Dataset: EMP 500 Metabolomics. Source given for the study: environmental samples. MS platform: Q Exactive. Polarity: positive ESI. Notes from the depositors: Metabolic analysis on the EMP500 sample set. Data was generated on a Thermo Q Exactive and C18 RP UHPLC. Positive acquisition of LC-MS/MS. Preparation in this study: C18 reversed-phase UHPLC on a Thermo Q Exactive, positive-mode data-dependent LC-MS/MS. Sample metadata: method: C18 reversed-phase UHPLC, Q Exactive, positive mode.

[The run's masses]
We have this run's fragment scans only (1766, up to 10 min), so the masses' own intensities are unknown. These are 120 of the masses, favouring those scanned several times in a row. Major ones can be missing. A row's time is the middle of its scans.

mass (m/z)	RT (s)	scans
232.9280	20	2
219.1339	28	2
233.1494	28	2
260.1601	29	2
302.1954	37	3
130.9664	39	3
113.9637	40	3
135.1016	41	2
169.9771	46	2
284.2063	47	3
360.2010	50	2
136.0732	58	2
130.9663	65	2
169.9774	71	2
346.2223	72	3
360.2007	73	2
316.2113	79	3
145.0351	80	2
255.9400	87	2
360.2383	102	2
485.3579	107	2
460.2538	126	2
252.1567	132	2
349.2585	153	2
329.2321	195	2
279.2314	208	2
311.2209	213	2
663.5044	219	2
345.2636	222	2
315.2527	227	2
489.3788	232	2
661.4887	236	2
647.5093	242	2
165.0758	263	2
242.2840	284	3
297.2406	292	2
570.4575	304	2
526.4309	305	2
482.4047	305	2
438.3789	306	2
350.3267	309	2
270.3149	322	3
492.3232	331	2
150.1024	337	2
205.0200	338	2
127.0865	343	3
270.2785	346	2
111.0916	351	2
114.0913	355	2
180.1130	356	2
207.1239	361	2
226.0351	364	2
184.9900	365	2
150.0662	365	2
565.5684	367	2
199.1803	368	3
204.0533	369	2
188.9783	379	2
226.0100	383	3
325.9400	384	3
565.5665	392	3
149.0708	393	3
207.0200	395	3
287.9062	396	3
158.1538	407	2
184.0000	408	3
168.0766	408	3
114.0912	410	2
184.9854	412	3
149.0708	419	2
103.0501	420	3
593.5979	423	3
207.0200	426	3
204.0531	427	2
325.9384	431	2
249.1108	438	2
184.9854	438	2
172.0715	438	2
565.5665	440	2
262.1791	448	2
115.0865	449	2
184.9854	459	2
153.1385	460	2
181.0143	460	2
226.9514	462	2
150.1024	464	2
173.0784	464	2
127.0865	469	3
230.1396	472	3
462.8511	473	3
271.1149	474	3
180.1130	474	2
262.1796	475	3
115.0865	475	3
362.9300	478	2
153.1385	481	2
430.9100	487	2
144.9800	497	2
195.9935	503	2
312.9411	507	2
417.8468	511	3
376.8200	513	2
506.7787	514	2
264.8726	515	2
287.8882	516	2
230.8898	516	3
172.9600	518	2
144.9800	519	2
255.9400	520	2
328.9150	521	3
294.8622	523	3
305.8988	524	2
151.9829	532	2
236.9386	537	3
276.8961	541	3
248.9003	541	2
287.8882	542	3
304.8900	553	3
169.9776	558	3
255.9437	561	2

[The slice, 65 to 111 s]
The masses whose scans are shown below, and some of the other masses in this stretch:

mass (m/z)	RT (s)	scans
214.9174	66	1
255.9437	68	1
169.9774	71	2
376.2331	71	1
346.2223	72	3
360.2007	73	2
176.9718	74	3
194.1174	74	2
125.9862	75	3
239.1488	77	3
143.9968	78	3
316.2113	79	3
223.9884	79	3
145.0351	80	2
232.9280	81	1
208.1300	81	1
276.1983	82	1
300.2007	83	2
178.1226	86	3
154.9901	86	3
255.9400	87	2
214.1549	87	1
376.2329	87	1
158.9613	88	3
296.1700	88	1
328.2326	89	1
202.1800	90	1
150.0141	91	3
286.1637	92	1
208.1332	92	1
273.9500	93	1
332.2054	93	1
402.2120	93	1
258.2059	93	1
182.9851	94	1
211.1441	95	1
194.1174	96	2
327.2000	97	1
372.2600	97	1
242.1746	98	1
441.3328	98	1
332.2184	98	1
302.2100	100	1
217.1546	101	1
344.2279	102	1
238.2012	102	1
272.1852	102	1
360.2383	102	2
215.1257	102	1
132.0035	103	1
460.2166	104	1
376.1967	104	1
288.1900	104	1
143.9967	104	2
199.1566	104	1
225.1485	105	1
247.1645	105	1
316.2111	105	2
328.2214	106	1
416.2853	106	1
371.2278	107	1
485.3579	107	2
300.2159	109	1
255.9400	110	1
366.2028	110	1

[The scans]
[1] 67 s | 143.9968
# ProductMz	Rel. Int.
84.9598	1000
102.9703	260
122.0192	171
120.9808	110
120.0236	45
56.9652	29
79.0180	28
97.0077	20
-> Likely inorganic or metal-containing ion. Confidence 0.80.

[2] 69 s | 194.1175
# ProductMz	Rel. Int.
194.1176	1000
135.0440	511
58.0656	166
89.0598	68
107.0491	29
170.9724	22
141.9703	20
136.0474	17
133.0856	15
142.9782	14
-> Likely formula C11H16NO2 ([M]+, ion C11H16NO2+). Confidence 0.87.
Assigned peaks:
- 58.0656 C3H8N+
- 107.0491 C7H7O+ (C4H9NO lost)
- 135.0440 C8H7O2+ (C3H9N lost)
- 194.1176 C11H16NO2+ (precursor)
Ranked candidates for C11H16NO2 [M]+:
- (4-carboxyphenyl)methyl-trimethylazanium, C[N+](C)(C)Cc1ccc(C(=O)O)cc1 (0.57)
- (3-carboxyphenyl)methyl-trimethylazanium, C[N+](C)(C)Cc1cccc(C(=O)O)c1 (0.06)
- not listed (0.37)

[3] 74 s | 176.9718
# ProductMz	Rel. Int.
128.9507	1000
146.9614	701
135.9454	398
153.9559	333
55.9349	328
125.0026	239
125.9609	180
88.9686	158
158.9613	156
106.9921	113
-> Likely inorganic or metal-containing ion. Confidence 0.80.

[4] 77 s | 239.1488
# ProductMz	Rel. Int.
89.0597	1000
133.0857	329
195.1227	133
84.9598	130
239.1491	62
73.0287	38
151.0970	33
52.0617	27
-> [M+H]+ of C10H22O6; probably pentaethylene glycol, OCCOCCOCCOCCOCCO or a near isomer. Confidence 0.82. Class: Organooxygen compounds.
Assigned peaks:
- 89.0597 C4H9O2+
- 133.0857 C6H13O3+
- 195.1227 C8H19O5+ (C2H4O lost)
- 239.1491 C10H23O6+ (precursor)
Ranked candidates for C10H22O6 [M+H]+:
- pentaethylene glycol, OCCOCCOCCOCCOCCO (0.43)
- not listed (0.57)

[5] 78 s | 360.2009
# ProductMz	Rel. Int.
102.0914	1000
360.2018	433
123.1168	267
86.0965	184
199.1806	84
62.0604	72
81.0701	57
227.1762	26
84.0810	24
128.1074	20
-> Likely formula C17H29NO7 ([M+H]+, ion C17H30NO7+). Confidence 0.90.
Assigned peaks:
- 62.0604 C2H8NO+
- 81.0701 C6H9+
- 86.0965 C5H12N+
- 102.0914 C5H12NO+
- 123.1168 C9H15+
- 360.2018 C17H30NO7+ (precursor)
Ranked candidates for C17H29NO7 [M+H]+:
- CC1(C)CC(OC(=O)CC(CC(=O)O)C(=O)O)CC(C)(C)N1CCO (in silico) (0.13)
- not listed (0.87)

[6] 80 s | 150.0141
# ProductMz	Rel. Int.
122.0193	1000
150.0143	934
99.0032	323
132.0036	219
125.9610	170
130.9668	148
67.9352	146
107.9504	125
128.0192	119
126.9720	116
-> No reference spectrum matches. No formula scored well. Precursor loses H2O to 132.0036, CO to 122.0193.

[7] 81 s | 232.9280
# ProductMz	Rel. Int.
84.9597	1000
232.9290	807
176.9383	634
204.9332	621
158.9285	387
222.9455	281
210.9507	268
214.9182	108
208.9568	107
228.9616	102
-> Likely inorganic or metal-containing ion. Confidence 0.80.

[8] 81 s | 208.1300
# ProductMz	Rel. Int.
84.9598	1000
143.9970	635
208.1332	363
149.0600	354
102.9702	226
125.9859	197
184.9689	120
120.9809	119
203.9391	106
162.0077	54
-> Tentative composition C10H19NNaO2+. This ion alone may not settle the call. Some main peaks are unassigned, so the spectrum may be mixed.

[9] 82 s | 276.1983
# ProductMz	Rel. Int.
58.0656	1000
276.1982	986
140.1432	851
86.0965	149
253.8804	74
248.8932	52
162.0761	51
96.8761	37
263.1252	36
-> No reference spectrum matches. Tentative formulas, best first: C14H30NO2S+ 0.41. Fragments with one fitting formula: 140.1432 C9H18N+, 86.0965 C5H12N+, 58.0656 C3H8N+.

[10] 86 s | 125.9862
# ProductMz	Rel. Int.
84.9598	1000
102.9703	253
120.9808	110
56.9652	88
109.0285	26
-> Probably not a sample metabolite as such: calcium adduct ion, CaC3H4NO2+. Confidence 0.65.

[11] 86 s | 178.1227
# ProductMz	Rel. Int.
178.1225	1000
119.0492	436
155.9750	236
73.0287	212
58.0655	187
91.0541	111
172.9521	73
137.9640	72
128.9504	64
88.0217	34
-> Tentatively trimethyl(phenacyl)azanium, C[N+](C)(C)CC(=O)c1ccccc1 (C11H16NO, [M]+). Confidence 0.56.
Assigned peaks:
- 58.0655 C3H8N+
- 91.0541 C7H7+ (C4H9NO lost)
- 119.0492 C8H7O+ (C3H9N lost)
- 178.1225 C11H16NO+ (precursor)
Ranked candidates for C11H16NO [M]+:
- trimethyl(phenacyl)azanium, C[N+](C)(C)CC(=O)c1ccccc1 (0.56)
- not listed (0.44)

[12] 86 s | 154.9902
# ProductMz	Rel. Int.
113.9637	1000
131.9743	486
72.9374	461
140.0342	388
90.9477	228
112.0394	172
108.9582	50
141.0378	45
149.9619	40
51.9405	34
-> Likely inorganic or metal-containing ion. Confidence 0.80.

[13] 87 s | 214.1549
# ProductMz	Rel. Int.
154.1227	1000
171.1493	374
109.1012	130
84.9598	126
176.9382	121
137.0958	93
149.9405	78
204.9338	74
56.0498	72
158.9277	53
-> Tentative composition C10H20N3O2+. Confidence 0.82.
Assigned peaks:
- 56.0498 C3H6N+
- 109.1012 C8H13+
- 137.0958 C9H13O+ (CH7N3O lost)
- 154.1227 C9H16NO+ (CH4N2O lost)
- 171.1493 C9H19N2O+ (HNCO lost)
Ranked candidates for C10H19N3O2 [M+H]+:
- 2-[1-(aminomethyl)cyclohexyl]-N-carbamoylacetamide, NCC1(CC(=O)NC(N)=O)CCCCC1 (0.12)
- 6-[(4S,5R)-5-methyl-2-oxoimidazolidin-4-yl]hexanamide, CC1NC(=O)NC1CCCCCC(N)=O (0.07)
- not listed (0.81)

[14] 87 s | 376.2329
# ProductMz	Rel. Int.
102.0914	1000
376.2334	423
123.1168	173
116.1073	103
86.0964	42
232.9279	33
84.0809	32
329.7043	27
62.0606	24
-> Tentative composition C18H34NO7+. Confidence 0.58.
Assigned peaks:
- 86.0964 C5H12N+
- 102.0914 C5H12NO+
- 116.1073 C6H14NO+
- 123.1168 C9H15+
- 376.2334 C18H34NO7+ (precursor)

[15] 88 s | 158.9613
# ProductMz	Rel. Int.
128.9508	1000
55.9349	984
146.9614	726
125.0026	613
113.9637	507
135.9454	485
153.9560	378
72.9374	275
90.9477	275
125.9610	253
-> Likely salt cluster ion. Confidence 0.80.

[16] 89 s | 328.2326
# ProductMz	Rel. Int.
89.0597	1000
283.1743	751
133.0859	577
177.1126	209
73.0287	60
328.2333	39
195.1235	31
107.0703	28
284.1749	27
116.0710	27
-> Tentatively CCOCCOCCOCCOCCOCCOCCO (C14H30O7, [M+NH4]+). Confidence 0.63.
Assigned peaks:
- 73.0287 C3H5O2+
- 89.0597 C4H9O2+
- 133.0859 C6H13O3+
- 177.1126 C8H17O4+
- 283.1743 C12H27O7+ (C2H7N lost)
- 328.2333 C14H34NO7+ (precursor)
Ranked candidates for C14H30O7 [M+NH4]+:
- CCOCCOCCOCCOCCOCCOCCO (0.63)
- not listed (0.37)

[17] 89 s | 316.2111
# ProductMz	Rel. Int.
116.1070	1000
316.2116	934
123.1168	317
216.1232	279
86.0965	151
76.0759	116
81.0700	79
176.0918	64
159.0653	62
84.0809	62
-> Tentatively COC(=O)CCC(=O)OCCN1C(C)(C)CC(O)CC1(C)C (C16H29NO5, [M+H]+). Confidence 0.63.
Assigned peaks:
- 76.0759 C3H10NO+
- 81.0700 C6H9+
- 84.0809 C5H10N+
- 86.0965 C5H12N+
- 116.1070 C6H14NO+
- 123.1168 C9H15+
- 159.0653 C7H11O4+
- 176.0918 C7H14NO4+
- 216.1232 C10H18NO4+
- 316.2116 C16H30NO5+ (precursor)
Ranked candidates for C16H29NO5 [M+H]+:
- COC(=O)CCC(=O)OCCN1C(C)(C)CC(O)CC1(C)C (0.63)
- C=C(CC(=O)OC)OOCCN1C(C)(C)CC(O)CC1(C)C (0.07)
- COC(=O)CCC(=O)OCCN1C(C)(C)CCC(O)C1(C)C (0.03)
- not listed (0.27)

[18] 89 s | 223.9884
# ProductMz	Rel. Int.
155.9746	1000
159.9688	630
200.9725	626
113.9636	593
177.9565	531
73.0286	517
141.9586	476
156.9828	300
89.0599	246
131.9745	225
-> Likely inorganic or metal-containing ion. Confidence 0.80.

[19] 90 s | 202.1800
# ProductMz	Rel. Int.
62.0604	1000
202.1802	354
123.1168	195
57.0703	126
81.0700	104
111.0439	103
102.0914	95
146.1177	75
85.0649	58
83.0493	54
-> [M+H]+ of C11H23NO2, probably 4-Hydroxy-1-(2-hydroxyethyl)-2,2,6,6-tetramethylpiperidine, CC1(C)CC(O)CC(C)(C)N1CCO. Confidence 0.84.
Assigned peaks:
- 57.0703 C4H9+
- 62.0604 C2H8NO+
- 81.0700 C6H9+
- 83.0493 C5H7O+
- 85.0649 C5H9O+
- 102.0914 C5H12NO+
- 123.1168 C9H15+
- 146.1177 C7H16NO2+ (C4H8 lost)
- 202.1802 C11H24NO2+ (precursor)
Ranked candidates for C11H23NO2 [M+H]+:
- 4-Hydroxy-1-(2-hydroxyethyl)-2,2,6,6-tetramethylpiperidine, CC1(C)CC(O)CC(C)(C)N1CCO (0.84)
- not listed (0.16)

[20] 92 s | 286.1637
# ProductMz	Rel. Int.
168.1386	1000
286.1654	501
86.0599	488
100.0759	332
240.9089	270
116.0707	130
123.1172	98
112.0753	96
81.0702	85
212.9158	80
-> Tentative composition C14H24NO5+. This scan alone may not settle the call. Confidence 0.59.
Assigned peaks:
- 81.0702 C6H9+
- 86.0599 C4H8NO+
- 100.0759 C5H10NO+
- 112.0753 C6H10NO+
- 116.0707 C5H10NO2+
- 123.1172 C9H15+
- 168.1386 C10H18NO+
- 286.1654 C14H24NO5+ (precursor)

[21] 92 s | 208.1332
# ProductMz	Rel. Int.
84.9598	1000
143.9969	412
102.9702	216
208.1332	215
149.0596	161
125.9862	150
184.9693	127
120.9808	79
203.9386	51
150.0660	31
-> Tentative composition C12H18NO2+. Some main peaks are unassigned, so the spectrum may be mixed.

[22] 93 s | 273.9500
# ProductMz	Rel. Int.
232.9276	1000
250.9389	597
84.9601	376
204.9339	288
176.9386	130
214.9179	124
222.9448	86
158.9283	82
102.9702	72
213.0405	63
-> Likely inorganic or metal-containing ion. Confidence 0.80.

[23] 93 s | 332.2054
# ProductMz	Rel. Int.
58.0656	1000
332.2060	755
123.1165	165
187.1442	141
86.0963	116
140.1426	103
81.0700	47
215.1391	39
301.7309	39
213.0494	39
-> Tentative composition C16H30NO6+. This scan alone may not settle the call. Confidence 0.60.
Assigned peaks:
- 58.0656 C3H8N+
- 81.0700 C6H9+
- 86.0963 C5H12N+
- 123.1165 C9H15+
- 140.1426 C9H18N+
- 332.2060 C16H30NO6+ (precursor)

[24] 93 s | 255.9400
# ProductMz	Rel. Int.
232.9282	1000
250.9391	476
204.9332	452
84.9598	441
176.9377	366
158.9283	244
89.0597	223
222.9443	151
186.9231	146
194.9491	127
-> Likely inorganic or metal-containing ion. Confidence 0.80.

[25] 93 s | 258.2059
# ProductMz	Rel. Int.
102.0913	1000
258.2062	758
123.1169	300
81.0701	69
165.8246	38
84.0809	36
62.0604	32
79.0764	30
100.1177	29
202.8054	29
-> Likely formula C14H27NO3 ([M+H]+, ion C14H28NO3+). Confidence 0.76.
Assigned peaks:
- 81.0701 C6H9+
- 102.0913 C5H12NO+
- 123.1169 C9H15+
- 258.2062 C14H28NO3+ (precursor)
Ranked candidates for C14H27NO3 [M+H]+:
- CCC(=O)OC1CC(C)(C)N(CCO)C(C)(C)C1 (in silico) (0.06)
- CCOC(=O)C1CC(C)(C)N(CCO)C(C)(C)C1 (0.06)
- not listed (0.88)

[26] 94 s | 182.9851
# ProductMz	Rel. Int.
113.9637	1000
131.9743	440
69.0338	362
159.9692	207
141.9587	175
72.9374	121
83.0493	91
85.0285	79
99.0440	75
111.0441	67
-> Likely inorganic or metal-containing ion. Confidence 0.80.

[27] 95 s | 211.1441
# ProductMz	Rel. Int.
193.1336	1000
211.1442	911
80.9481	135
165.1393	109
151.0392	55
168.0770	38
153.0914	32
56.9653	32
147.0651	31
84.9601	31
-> Likely formula C11H18N2O2 ([M+H]+, ion C11H19N2O2+). This scan alone may not settle the call. Confidence 0.92.
Assigned peaks:
- 165.1393 C10H17N2+ (CH2O2 lost)
- 193.1336 C11H17N2O+ (H2O lost)
- 211.1442 C11H19N2O2+ (precursor)
Ranked candidates for C11H18N2O2 [M+H]+:
- 8-(1H-imidazol-5-yl)octanoic acid, O=C(O)CCCCCCCc1cnc[nH]1 (0.44)
- not listed (0.56)

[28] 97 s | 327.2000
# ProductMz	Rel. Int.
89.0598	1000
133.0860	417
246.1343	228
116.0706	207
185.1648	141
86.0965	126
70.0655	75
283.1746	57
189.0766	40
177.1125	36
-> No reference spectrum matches. No formula scored well. Fragments with one fitting formula: 116.0706 C5H10NO2+, 89.0598 C4H9O2+, 86.0965 C5H12N+, 70.0655 C4H8N+. Possible markers: 89.0598 (polyethylene glycol unit).

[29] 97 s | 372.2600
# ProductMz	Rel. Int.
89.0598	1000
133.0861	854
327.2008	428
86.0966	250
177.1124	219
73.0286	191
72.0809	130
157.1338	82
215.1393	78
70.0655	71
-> Tentative composition C16H38NO8+. This scan alone may not settle the call. Confidence 0.78.
Assigned peaks:
- 70.0655 C4H8N+
- 72.0809 C4H10N+
- 73.0286 C3H5O2+
- 86.0966 C5H12N+
- 89.0598 C4H9O2+
- 133.0861 C6H13O3+
- 177.1124 C8H17O4+
- 327.2008 C14H31O8+ (C2H7N lost)

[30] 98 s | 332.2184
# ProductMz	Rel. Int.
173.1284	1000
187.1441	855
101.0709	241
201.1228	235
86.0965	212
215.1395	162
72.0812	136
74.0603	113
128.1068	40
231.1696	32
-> Likely formula C15H29N3O5 ([M+H]+, ion C15H30N3O5+). Confidence 0.97.
Assigned peaks:
- 72.0812 C4H10N+
- 74.0603 C3H8NO+
- 86.0965 C5H12N+
- 101.0709 C4H9N2O+
- 128.1068 C7H14NO+
- 173.1284 C8H17N2O2+
- 187.1441 C9H19N2O2+
- 201.1228 C9H17N2O3+
- 215.1395 C10H19N2O3+
Ranked candidates for C15H29N3O5 [M+H]+:
- Thr-Val-Leu, CC(C)CC(NC(=O)C(NC(=O)C(N)C(C)O)C(C)C)C(=O)O (0.20)
- Thr-Val-Ile, CCC(C)C(NC(=O)C(NC(=O)C(N)C(C)O)C(C)C)C(=O)O (0.14)
- not listed (0.66)

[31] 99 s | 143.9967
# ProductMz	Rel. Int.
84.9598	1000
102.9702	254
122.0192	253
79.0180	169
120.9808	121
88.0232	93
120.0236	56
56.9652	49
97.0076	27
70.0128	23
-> Likely inorganic or metal-containing ion. This scan alone may not settle the call. Confidence 0.78.

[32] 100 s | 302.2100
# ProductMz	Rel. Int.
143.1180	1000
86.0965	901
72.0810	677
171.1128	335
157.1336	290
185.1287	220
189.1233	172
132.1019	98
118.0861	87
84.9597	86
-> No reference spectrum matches. No formula scored well. Fragments with one fitting formula: 118.0861 C5H12NO2+, 86.0965 C5H12N+, 72.0810 C4H10N+. Possible markers: 86.0965 (leucine or isoleucine immonium).

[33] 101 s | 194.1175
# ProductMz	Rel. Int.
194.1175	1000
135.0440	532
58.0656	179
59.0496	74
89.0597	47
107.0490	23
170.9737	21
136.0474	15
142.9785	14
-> Likely formula C11H16NO2 ([M]+, ion C11H16NO2+). Confidence 0.87.
Assigned peaks:
- 58.0656 C3H8N+
- 59.0496 C3H7O+
- 107.0490 C7H7O+ (C4H9NO lost)
- 135.0440 C8H7O2+ (C3H9N lost)
- 194.1175 C11H16NO2+ (precursor)
Ranked candidates for C11H16NO2 [M]+:
- (4-carboxyphenyl)methyl-trimethylazanium, C[N+](C)(C)Cc1ccc(C(=O)O)cc1 (0.57)
- (3-carboxyphenyl)methyl-trimethylazanium, C[N+](C)(C)Cc1cccc(C(=O)O)c1 (0.06)
- not listed (0.37)

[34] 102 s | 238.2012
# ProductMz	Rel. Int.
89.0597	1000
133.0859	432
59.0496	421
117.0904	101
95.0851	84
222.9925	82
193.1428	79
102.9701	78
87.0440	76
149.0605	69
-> Tentative composition C11H28NO4+. Confidence 0.66.
Assigned peaks:
- 59.0496 C3H7O+
- 87.0440 C4H7O2+
- 89.0597 C4H9O2+
- 95.0851 C7H11+
- 117.0904 C6H13O2+
- 193.1428 C9H21O4+ (C2H7N lost)
Ranked candidates for C11H24O4 [M+NH4]+:
- 2-[2-(2-pentoxyethoxy)ethoxy]ethanol, CCCCCOCCOCCOCCO (0.06)
- 1-[2-[2-(2-methoxyethoxy)ethoxy]ethoxy]butane, CCCCOCCOCCOCCOC (0.04)
- not listed (0.90)

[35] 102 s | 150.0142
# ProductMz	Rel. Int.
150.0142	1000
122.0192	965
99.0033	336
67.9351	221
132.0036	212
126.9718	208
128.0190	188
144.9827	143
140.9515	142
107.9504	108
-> Probably not a sample metabolite as such: magnesium adduct ion, MgC4H7O3Na+. Confidence 0.51.

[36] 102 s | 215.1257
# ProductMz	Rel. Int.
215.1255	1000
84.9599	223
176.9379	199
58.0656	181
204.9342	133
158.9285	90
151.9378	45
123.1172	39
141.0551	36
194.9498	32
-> Likely inorganic or metal-containing ion. This scan alone may not settle the call. Confidence 0.76.

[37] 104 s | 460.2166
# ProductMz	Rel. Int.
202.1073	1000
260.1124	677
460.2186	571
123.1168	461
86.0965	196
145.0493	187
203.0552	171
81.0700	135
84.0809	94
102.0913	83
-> Tentative composition C21H34NO10+. Confidence 0.58.
Assigned peaks:
- 81.0700 C6H9+
- 84.0809 C5H10N+
- 86.0965 C5H12N+
- 102.0913 C5H12NO+
- 123.1168 C9H15+
- 145.0493 C6H9O4+
- 202.1073 C9H16NO4+
- 203.0552 C8H11O6+
- 260.1124 C11H18NO6+
- 460.2186 C21H34NO10+ (precursor)
Ranked candidates for C21H33NO10 [M+H]+:
- CC1(C)CC(OC(=O)CCC(=O)O)CC(C)(C)N1CCOC(=O)CCC(=O)OCC(=O)O (in silico) (0.11)
- not listed (0.89)

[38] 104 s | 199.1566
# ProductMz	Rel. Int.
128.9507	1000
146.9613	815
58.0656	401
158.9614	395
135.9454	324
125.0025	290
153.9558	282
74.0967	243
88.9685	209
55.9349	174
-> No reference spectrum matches. No formula scored well. Fragments with one fitting formula: 74.0967 C4H12N+, 58.0656 C3H8N+.

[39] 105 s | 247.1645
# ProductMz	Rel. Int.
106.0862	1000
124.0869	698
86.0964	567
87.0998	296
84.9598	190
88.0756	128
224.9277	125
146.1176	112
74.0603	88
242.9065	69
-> Ion formula C11H23N2O4+; adduct and structure open. Confidence 1.00. Class: Carboxylic acids and derivatives.
Assigned peaks:
- 74.0603 C3H8NO+
- 86.0964 C5H12N+
- 88.0756 C4H10NO+
- 106.0862 C4H12NO2+
- 146.1176 C7H16NO2+

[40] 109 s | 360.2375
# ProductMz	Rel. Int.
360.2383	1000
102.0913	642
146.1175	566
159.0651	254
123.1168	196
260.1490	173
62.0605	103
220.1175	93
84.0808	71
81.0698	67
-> Likely formula C18H33NO6 ([M+H]+, ion C18H34NO6+). Confidence 0.98.
Assigned peaks:
- 62.0605 C2H8NO+
- 81.0698 C6H9+
- 84.0808 C5H10N+
- 102.0913 C5H12NO+
- 123.1168 C9H15+
- 146.1175 C7H16NO2+
- 159.0651 C7H11O4+
- 220.1175 C9H18NO5+
- 260.1490 C12H22NO5+
- 360.2383 C18H34NO6+ (precursor)
Ranked candidates for C18H33NO6 [M+H]+:
- COC(=O)CCC(=O)OC1CC(C)(C)N(OCC(C)(C)O)C(C)(C)C1 (0.04)
- CC(C)(O)CON1C(C)(C)CC(OC(=O)CCCC(=O)O)CC1(C)C (0.03)
- CC1(C)CC(O)CC(C)(C)N1CCOCCOC(=O)CCCC(=O)O (in silico) (0.03)
- not listed (0.90)

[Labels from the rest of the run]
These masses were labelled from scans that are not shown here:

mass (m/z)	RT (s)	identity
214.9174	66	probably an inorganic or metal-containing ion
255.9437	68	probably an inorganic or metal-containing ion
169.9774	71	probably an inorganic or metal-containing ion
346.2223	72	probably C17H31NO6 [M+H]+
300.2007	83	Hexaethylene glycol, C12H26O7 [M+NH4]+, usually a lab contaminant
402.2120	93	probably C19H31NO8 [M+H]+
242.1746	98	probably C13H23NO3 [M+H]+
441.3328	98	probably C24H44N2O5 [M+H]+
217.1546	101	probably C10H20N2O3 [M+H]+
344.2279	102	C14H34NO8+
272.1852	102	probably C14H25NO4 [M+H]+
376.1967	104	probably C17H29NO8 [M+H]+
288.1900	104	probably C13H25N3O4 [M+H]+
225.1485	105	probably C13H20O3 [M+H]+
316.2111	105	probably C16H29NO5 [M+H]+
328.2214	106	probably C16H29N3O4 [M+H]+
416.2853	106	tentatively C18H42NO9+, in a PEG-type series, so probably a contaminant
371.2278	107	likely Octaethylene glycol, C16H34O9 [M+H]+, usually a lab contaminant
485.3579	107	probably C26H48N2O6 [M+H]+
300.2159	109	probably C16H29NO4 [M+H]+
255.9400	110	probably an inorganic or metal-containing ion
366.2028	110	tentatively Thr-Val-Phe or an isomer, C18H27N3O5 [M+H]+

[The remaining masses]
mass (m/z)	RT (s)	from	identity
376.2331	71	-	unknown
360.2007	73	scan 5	probably C17H29NO7 [M+H]+
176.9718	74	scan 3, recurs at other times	probably an inorganic or metal-containing ion (perhaps background, or a peak's tail)
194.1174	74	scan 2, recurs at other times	probably C11H16NO2 [M]+ (perhaps background, or a peak's tail)
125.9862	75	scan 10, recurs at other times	probably a calcium adduct ion (perhaps background, or a peak's tail)
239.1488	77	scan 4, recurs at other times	likely pentaethylene glycol or an isomer, C10H22O6 [M+H]+, usually a lab contaminant (perhaps background, or a peak's tail)
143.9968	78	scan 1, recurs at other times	probably an inorganic or metal-containing ion (perhaps background, or a peak's tail)
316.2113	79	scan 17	tentatively COC(=O)CCC(=O)OCCN1C(C)(C)CC(O)CC1(C)C, C16H29NO5 [M+H]+, usually a lab contaminant
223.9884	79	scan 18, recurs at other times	probably an inorganic or metal-containing ion (perhaps background, or a peak's tail)
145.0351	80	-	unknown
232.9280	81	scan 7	probably an inorganic or metal-containing ion
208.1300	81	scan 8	tentatively C10H19NNaO2+ (the spectrum may be mixed)
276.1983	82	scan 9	unknown
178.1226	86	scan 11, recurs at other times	tentatively trimethyl(phenacyl)azanium, C11H16NO [M]+ (perhaps background, or a peak's tail)
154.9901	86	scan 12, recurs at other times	probably an inorganic or metal-containing ion (perhaps background, or a peak's tail)
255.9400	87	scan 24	probably an inorganic or metal-containing ion
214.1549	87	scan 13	tentatively C10H20N3O2+
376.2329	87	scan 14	tentatively C18H34NO7+
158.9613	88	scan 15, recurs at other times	probably a salt cluster ion (perhaps background, or a peak's tail)
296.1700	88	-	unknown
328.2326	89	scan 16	tentatively CCOCCOCCOCCOCCOCCOCCO, C14H30O7 [M+NH4]+, usually a lab contaminant
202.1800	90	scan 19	likely 4-Hydroxy-1-(2-hydroxyethyl)-2,2,6,6-tetramethylpiperidine, C11H23NO2 [M+H]+, usually a lab contaminant
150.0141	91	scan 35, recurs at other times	probably a magnesium adduct ion (perhaps background, or a peak's tail)
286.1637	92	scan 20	tentatively C14H24NO5+
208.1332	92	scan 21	tentatively C12H18NO2+ (the spectrum may be mixed)
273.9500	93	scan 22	probably an inorganic or metal-containing ion
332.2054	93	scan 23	tentatively C16H30NO6+
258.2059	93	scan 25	probably C14H27NO3 [M+H]+
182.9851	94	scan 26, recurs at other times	probably an inorganic or metal-containing ion (perhaps background, or a peak's tail)
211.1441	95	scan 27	probably C11H18N2O2 [M+H]+
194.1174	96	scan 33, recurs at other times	probably C11H16NO2 [M]+ (perhaps background, or a peak's tail)
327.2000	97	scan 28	unknown
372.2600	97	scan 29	tentatively C16H38NO8+, in a PEG-type series, so probably a contaminant
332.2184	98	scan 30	probably C15H29N3O5 [M+H]+
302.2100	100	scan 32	unknown
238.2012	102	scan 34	tentatively C11H28NO4+
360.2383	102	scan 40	probably C18H33NO6 [M+H]+
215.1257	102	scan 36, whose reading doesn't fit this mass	unknown
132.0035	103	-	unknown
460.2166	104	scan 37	tentatively C21H34NO10+
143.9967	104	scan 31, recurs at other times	probably an inorganic or metal-containing ion (perhaps background, or a peak's tail)
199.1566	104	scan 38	unknown
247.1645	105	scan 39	C11H23N2O4+